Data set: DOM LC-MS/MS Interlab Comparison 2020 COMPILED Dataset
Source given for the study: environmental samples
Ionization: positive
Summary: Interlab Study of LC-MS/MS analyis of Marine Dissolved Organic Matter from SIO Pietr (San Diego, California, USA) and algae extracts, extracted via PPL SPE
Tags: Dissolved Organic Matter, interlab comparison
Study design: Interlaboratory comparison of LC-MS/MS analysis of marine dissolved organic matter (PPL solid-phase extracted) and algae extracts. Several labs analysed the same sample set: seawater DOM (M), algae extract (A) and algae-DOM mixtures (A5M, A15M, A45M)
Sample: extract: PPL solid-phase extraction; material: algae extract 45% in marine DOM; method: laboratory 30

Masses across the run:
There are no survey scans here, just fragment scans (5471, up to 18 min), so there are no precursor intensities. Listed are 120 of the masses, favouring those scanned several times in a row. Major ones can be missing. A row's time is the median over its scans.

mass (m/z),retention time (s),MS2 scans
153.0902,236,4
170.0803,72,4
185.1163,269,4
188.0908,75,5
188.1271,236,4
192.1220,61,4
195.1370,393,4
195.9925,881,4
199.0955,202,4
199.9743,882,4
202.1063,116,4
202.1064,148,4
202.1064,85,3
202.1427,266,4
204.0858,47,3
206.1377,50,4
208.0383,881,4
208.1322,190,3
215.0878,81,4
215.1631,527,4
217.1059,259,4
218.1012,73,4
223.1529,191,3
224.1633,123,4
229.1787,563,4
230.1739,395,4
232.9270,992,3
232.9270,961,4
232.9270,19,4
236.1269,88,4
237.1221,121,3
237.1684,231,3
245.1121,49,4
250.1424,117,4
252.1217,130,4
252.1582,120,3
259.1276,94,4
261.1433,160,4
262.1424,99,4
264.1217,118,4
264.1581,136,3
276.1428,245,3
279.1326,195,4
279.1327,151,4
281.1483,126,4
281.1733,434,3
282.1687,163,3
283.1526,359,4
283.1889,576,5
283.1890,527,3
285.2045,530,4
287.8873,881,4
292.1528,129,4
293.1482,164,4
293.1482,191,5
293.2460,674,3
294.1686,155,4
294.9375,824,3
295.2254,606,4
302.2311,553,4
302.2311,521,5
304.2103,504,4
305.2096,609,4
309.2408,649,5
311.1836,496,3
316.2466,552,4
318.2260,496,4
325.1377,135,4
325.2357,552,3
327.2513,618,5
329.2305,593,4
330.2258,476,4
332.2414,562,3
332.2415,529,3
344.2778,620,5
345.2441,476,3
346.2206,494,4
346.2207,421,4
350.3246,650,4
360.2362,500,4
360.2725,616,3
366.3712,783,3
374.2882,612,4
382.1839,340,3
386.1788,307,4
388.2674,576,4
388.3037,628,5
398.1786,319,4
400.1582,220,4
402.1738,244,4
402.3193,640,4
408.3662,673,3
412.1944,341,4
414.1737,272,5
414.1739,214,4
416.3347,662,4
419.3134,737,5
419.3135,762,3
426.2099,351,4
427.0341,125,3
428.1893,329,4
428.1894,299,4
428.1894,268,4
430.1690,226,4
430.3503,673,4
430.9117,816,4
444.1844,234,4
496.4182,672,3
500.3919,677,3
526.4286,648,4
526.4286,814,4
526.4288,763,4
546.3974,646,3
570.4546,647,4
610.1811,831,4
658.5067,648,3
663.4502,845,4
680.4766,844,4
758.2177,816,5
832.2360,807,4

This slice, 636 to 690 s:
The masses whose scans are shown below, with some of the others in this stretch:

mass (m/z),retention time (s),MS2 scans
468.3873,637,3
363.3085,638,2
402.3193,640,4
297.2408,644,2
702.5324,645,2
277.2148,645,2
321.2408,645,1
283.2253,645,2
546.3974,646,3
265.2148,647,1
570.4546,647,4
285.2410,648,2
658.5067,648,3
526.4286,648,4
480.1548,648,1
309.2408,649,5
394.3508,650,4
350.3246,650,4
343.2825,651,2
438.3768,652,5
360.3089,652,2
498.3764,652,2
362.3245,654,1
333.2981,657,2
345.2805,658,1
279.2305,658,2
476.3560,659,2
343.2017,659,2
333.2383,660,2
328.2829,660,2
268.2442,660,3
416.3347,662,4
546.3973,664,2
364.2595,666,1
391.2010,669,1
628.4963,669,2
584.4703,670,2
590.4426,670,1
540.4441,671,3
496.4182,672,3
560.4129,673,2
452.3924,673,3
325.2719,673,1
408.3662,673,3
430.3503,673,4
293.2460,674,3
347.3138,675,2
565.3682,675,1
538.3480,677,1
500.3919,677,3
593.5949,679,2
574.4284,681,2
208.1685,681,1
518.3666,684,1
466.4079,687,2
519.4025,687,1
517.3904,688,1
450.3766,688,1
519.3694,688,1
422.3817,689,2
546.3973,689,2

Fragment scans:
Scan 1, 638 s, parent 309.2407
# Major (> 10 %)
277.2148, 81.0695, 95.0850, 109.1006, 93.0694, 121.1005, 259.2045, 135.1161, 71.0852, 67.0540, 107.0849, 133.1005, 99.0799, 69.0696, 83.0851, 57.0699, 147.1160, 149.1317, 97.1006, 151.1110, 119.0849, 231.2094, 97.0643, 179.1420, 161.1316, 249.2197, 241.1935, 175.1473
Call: Composition C19H33O3+; not identified further.

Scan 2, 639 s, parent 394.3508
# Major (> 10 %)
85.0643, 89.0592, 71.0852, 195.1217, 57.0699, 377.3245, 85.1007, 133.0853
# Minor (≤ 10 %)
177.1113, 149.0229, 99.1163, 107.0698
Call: Fragment formulas: 85.0643 C5H9O+, 71.0852 C5H11+. C21H48NO5+; most likely C21H44O5 as [M+NH4]+. No structure assigned. Likely class: Organooxygen compounds.

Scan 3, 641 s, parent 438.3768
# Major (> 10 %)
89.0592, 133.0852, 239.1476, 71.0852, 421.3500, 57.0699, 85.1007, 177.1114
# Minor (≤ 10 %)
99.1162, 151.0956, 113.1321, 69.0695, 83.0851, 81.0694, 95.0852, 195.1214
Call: Assigned product ions: 421.3500 C23H49O6+, 239.1476 C10H23O6+, 71.0852 C5H11+. C23H52NO6+; most likely C23H48O6 as [M+NH4]+. No structure assigned. Likely class: Organooxygen compounds.

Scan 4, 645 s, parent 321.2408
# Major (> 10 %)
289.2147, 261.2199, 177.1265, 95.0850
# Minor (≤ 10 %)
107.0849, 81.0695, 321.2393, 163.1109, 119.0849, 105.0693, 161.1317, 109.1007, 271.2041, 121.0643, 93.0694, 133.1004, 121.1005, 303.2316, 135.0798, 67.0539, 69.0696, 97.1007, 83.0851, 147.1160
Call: Assigned ions: 289.2147 C19H29O2+, 261.2199 C18H29O+. Composition C20H33O3+; not identified further.

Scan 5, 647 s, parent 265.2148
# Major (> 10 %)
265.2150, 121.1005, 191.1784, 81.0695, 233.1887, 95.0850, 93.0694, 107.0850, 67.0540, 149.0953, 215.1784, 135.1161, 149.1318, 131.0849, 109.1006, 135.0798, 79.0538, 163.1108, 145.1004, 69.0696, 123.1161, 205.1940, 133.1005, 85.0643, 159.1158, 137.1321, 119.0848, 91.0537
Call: Fragments: 233.1887 C16H25O+, 191.1784 C14H23+, 121.1005 C9H13+, 95.0850 C7H11+, 93.0694 C7H9+, 81.0695 C6H9+. Composition C17H29O2+; not identified further.

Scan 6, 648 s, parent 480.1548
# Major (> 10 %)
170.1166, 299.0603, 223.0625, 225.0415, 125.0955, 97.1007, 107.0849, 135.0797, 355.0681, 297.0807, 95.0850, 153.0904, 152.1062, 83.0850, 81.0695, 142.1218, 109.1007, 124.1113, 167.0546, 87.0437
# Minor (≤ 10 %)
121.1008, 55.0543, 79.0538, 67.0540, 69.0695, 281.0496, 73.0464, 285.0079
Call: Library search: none. No formula scored well. Low-mass fragments fit 170.1166 C9H16NO2+, 135.0797 C9H11O+, 125.0955 C8H13O+, 107.0849 C8H11+, 97.1007 C7H13+.

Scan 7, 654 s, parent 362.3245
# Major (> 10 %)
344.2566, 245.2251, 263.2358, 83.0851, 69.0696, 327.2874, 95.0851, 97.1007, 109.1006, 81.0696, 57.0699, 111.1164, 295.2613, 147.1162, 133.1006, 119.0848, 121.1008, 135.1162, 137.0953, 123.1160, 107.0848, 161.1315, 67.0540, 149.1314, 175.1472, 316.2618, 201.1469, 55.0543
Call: Fragments: 263.2358 C18H31O+, 245.2251 C18H29+, 83.0851 C6H11+. C20H44NO4+; most likely C20H40O4 as [M+NH4]+. No structure assigned. Likely class: Fatty Acyls.

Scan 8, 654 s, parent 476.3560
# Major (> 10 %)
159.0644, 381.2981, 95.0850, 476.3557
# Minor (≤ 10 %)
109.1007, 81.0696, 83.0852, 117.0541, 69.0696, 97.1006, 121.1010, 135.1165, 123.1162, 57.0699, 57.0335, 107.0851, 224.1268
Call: Fragment formulas: 381.2981 C23H41O4+, 159.0644 C7H11O4+, 109.1007 C8H13+, 95.0850 C7H11+. Best ion formula, uncertain: C25H50NO7+.

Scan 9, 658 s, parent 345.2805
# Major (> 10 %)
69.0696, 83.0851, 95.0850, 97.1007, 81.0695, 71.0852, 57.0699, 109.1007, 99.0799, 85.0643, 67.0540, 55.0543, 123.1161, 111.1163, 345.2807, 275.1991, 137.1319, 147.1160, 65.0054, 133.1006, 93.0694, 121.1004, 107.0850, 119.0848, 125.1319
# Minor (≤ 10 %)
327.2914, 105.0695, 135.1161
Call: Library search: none. Ranked ion formulas (unconfirmed): C20H41O2S+ 0.90. Top candidate: [M+H]+ of C20H40O2S. Assuming C20H41O2S+: fragment formulas: 83.0851 C6H11+, 69.0696 C5H9+.

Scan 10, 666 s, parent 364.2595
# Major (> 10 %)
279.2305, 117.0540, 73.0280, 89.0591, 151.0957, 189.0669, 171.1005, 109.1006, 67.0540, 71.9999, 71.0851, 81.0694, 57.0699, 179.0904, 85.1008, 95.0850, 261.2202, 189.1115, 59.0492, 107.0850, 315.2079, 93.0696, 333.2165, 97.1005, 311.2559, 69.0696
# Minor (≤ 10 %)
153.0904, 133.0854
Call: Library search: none. Ranked ion formulas (unconfirmed): C18H39NO4P+ 0.11. Neutral losses: CH5N to 333.2165. Low-mass fragments fit 171.1005 C9H15O3+, 151.0957 C6H15O4+, 117.0540 C5H9O3+, 89.0591 C4H9O2+, 73.0280 C3H5O2+.

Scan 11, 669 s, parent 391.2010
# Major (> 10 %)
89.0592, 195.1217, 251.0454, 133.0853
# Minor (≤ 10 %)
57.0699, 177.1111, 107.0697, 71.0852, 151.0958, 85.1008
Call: Best ion formula, uncertain: C22H32O4P+. This ion alone may not settle the call.

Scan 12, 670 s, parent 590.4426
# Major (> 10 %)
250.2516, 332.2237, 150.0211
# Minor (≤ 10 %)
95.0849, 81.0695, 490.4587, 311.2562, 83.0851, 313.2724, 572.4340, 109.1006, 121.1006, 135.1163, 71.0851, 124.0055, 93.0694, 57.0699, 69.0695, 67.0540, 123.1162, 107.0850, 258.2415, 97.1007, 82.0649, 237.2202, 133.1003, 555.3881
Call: Fragment formulas: 332.2237 C17H34NO3S+, 250.2516 C17H32N+. [M+H]+ of C32H63NO6S; a weak lead is CC(C)CCCCCCCCCC=CC(O)C(CS(=O)(=O)O)NC(=O)C(O)CCCCCCCCCCC(C)C or something close to it. Likely class: Fatty Acyls.
Chance of each structure:
  0.44 CC(C)CCCCCCCCCC=CC(O)C(CS(=O)(=O)O)NC(=O)C(O)CCCCCCCCCCC(C)C as [M+H]+
  0.10 CCCCCCCCCCCCC=CC(O)C(CS(=O)(=O)O)NC(=O)C(O)CCCCCCCCCCCCC as [M+H]+
  0.03 RIF-1, CC(C)CCCCCCCCCCC(O)C(=O)NC(CS(=O)(=O)O)C(O)CC(O)CCCCCCCCCC(C)C as [M+H-H2O]+
  0.43 something else

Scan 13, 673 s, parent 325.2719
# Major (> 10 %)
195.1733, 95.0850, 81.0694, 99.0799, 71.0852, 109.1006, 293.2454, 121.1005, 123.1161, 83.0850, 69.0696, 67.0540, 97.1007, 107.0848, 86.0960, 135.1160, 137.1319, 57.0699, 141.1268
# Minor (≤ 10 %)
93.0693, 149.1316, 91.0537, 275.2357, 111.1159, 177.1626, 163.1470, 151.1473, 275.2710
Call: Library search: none. No formula scored well. Neutral losses: CH4O to 293.2454. Low-mass fragments fit 109.1006 C8H13+, 99.0799 C6H11O+, 95.0850 C7H11+, 81.0694 C6H9+, 71.0852 C5H11+.

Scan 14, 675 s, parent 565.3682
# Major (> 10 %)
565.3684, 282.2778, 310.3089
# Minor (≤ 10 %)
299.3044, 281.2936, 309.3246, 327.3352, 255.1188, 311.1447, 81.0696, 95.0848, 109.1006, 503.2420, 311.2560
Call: Composition C30H54NaO8+; not identified further. This ion alone may not settle the call.

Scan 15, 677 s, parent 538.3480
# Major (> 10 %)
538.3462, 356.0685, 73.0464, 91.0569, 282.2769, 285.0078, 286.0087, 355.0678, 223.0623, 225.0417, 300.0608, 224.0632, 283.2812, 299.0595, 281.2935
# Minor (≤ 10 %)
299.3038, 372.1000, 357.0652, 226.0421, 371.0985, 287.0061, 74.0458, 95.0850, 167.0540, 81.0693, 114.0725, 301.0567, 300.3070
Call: Composition C28H53KNO6+; not identified further. This ion alone may not settle the call.

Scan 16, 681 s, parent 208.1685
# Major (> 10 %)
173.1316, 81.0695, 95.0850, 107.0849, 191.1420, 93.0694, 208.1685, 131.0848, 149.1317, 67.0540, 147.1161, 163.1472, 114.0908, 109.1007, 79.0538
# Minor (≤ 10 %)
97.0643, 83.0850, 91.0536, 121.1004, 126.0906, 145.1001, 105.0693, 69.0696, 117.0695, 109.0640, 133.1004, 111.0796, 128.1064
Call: Fragment formulas: 173.1316 C13H17+, 107.0849 C8H11+, 95.0850 C7H11+, 81.0695 C6H9+. A weak lead: FA 13:3 amide, C13H21NO, [M+H]+.

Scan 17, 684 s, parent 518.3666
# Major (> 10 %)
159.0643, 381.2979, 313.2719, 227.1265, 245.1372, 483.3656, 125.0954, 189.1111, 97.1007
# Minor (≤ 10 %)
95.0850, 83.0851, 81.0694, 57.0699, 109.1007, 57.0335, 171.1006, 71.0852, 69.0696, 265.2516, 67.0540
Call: Peaks explained: 381.2979 C23H41O4+, 313.2719 C19H37O3+, 245.1372 C12H21O5+, 227.1265 C12H19O4+, 159.0643 C7H11O4+, 125.0954 C8H13O+. [M+NH4]+ of C27H48O8; a weak lead is 2,3-diacetyloxypropyl 12-acetyloxyoctadecanoate, CCCCCCC(CCCCCCCCCCC(=O)OCC(COC(C)=O)OC(C)=O)OC(C)=O or something close to it.
Chance of each structure for C27H48O8 [M+NH4]+:
  0.23 2,3-diacetyloxypropyl 12-acetyloxyoctadecanoate, CCCCCCC(CCCCCCCCCCC(=O)OCC(COC(C)=O)OC(C)=O)OC(C)=O
  0.08 2,3-diacetyloxypropyl 9-acetyloxyoctadecanoate, CCCCCCCCCC(CCCCCCCC(=O)OCC(COC(C)=O)OC(C)=O)OC(C)=O
  0.08 2,3-diacetyloxypropyl 10-acetyloxyoctadecanoate, CCCCCCCCC(CCCCCCCCC(=O)OCC(COC(C)=O)OC(C)=O)OC(C)=O
  0.06 1,3-diacetyloxypropan-2-yl 10-acetyloxyoctadecanoate, CCCCCCCCC(CCCCCCCCC(=O)OC(COC(C)=O)COC(C)=O)OC(C)=O
  0.05 1,3-diacetyloxypropan-2-yl 9-acetyloxyoctadecanoate, CCCCCCCCCC(CCCCCCCC(=O)OC(COC(C)=O)COC(C)=O)OC(C)=O
  0.50 something else

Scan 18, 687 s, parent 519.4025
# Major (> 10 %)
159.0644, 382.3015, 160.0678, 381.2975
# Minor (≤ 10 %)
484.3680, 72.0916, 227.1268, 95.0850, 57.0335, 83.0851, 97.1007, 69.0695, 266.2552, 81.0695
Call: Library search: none. No formula scored well. Low-mass fragments fit 159.0644 C7H11O4+, 95.0850 C7H11+, 83.0851 C6H11+, 57.0335 C3H5O+.

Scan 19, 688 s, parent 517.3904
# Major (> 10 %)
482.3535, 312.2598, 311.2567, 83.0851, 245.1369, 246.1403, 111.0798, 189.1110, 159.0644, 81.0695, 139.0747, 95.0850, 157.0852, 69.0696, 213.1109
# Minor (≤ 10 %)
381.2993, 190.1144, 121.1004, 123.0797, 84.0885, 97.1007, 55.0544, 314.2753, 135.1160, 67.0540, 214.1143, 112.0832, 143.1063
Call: Composition C28H54NO7+; not identified further. Likely class: Glycerolipids. The selected precursor is its M+1 isotope peak.

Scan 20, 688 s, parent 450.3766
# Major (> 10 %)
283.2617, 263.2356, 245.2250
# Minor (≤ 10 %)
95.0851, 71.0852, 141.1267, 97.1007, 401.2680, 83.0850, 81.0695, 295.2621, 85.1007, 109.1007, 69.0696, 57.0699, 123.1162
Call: Best ion formula, uncertain: C24H52NO6+. This ion alone may not settle the call. Some main peaks are unassigned, so the spectrum may be mixed.

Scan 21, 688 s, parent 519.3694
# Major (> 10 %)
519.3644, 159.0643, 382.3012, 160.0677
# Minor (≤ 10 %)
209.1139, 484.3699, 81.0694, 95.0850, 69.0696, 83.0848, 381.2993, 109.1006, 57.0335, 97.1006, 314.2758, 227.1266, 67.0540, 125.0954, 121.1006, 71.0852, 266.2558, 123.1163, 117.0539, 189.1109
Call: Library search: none. No formula scored well. Low-mass fragments fit 159.0643 C7H11O4+, 95.0850 C7H11+, 83.0848 C6H11+, 81.0694 C6H9+, 69.0696 C5H9+.

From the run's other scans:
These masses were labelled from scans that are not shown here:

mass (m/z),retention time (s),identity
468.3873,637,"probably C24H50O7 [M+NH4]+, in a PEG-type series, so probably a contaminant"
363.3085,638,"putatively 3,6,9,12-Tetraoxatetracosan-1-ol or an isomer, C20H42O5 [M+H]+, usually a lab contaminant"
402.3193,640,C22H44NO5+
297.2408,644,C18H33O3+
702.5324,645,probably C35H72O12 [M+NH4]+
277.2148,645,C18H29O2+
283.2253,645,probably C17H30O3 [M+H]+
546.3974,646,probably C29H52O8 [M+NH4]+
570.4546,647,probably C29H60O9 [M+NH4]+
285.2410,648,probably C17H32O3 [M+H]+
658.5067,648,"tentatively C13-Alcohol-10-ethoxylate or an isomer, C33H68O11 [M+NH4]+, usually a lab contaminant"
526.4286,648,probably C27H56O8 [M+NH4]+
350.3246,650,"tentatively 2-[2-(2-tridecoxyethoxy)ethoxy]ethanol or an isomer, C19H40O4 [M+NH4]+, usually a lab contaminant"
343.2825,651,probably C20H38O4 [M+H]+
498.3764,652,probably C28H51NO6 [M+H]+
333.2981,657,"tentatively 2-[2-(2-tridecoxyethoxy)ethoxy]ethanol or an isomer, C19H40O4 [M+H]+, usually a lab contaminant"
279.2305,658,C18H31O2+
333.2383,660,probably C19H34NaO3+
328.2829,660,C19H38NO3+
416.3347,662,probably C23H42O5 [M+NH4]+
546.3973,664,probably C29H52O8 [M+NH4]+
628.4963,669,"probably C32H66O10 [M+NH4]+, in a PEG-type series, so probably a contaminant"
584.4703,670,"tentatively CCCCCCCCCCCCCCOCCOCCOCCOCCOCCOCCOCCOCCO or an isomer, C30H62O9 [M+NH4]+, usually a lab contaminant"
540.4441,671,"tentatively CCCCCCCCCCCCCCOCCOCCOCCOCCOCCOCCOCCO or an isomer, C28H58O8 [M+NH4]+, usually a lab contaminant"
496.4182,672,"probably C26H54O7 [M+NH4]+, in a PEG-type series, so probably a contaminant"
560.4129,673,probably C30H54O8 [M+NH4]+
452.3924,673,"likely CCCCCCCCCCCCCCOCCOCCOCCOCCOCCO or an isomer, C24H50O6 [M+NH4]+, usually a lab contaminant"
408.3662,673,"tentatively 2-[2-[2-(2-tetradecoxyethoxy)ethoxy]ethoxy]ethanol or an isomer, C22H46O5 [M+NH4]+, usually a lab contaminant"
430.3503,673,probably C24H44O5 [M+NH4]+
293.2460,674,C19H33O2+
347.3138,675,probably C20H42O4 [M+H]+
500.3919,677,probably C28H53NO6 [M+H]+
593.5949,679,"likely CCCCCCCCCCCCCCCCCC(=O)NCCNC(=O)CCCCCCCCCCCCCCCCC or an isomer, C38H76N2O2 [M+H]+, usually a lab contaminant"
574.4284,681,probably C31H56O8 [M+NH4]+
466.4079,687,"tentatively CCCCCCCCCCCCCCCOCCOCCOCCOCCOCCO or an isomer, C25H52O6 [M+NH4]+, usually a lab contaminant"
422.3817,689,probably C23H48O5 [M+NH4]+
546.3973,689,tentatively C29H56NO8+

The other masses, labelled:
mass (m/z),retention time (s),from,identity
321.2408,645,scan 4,C20H33O3+
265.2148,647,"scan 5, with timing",probably [M+H-H2O]+ of the molecule that gives 283.2253 (C17H30O3)
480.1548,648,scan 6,unlabelled
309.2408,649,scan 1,C19H33O3+
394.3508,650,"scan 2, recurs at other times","probably C21H44O5 [M+NH4]+ (perhaps background, or a peak's tail)"
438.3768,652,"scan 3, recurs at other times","probably C23H48O6 [M+NH4]+ (perhaps background, or a peak's tail)"
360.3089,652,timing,probably [M+NH4]+ of the molecule that gives 343.2825 (C20H38O4)
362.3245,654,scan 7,probably C20H40O4 [M+NH4]+
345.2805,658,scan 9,unlabelled
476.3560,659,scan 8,tentatively C25H50NO7+
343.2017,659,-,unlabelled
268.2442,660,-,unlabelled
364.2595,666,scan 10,unlabelled
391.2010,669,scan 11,tentatively C22H32O4P+
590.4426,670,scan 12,"tentatively CC(C)CCCCCCCCCC=CC(O)C(CS(=O)(=O)O)NC(=O)C(O)CCCCCCCCCCC(C)C or an isomer, C32H63NO6S [M+H]+"
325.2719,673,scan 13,unlabelled
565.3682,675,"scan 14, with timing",probably [M+Na]+ of the molecule that gives 560.4129 (C30H54O8)
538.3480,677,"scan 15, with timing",probably [M+K]+ of the molecule that gives 500.3919 (C28H53NO6)
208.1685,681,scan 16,"tentatively FA 13:3 amide, C13H21NO [M+H]+"
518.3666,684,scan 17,"tentatively 2,3-diacetyloxypropyl 12-acetyloxyoctadecanoate or an isomer, C27H48O8 [M+NH4]+"
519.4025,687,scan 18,unlabelled
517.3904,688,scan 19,perhaps an isotope peak of C28H54NO7+
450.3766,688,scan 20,tentatively C24H52NO6+ (the spectrum may be mixed)
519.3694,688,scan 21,unlabelled

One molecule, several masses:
- At 645 s, 2 masses probably come from one molecule, C17H30O3: 283.2253 [M+H]+ and 265.2148 [M+H-H2O]+.
- At 651 s, 2 masses probably come from one molecule, C20H38O4: 343.2825 [M+H]+ and 360.3089 [M+NH4]+.
- At 673 s, 2 masses probably come from one molecule, C30H54O8: 560.4129 [M+NH4]+ and 565.3682 [M+Na]+.
- At 677 s, 2 masses probably come from one molecule, C28H53NO6: 500.3919 [M+H]+ and 538.3480 [M+K]+.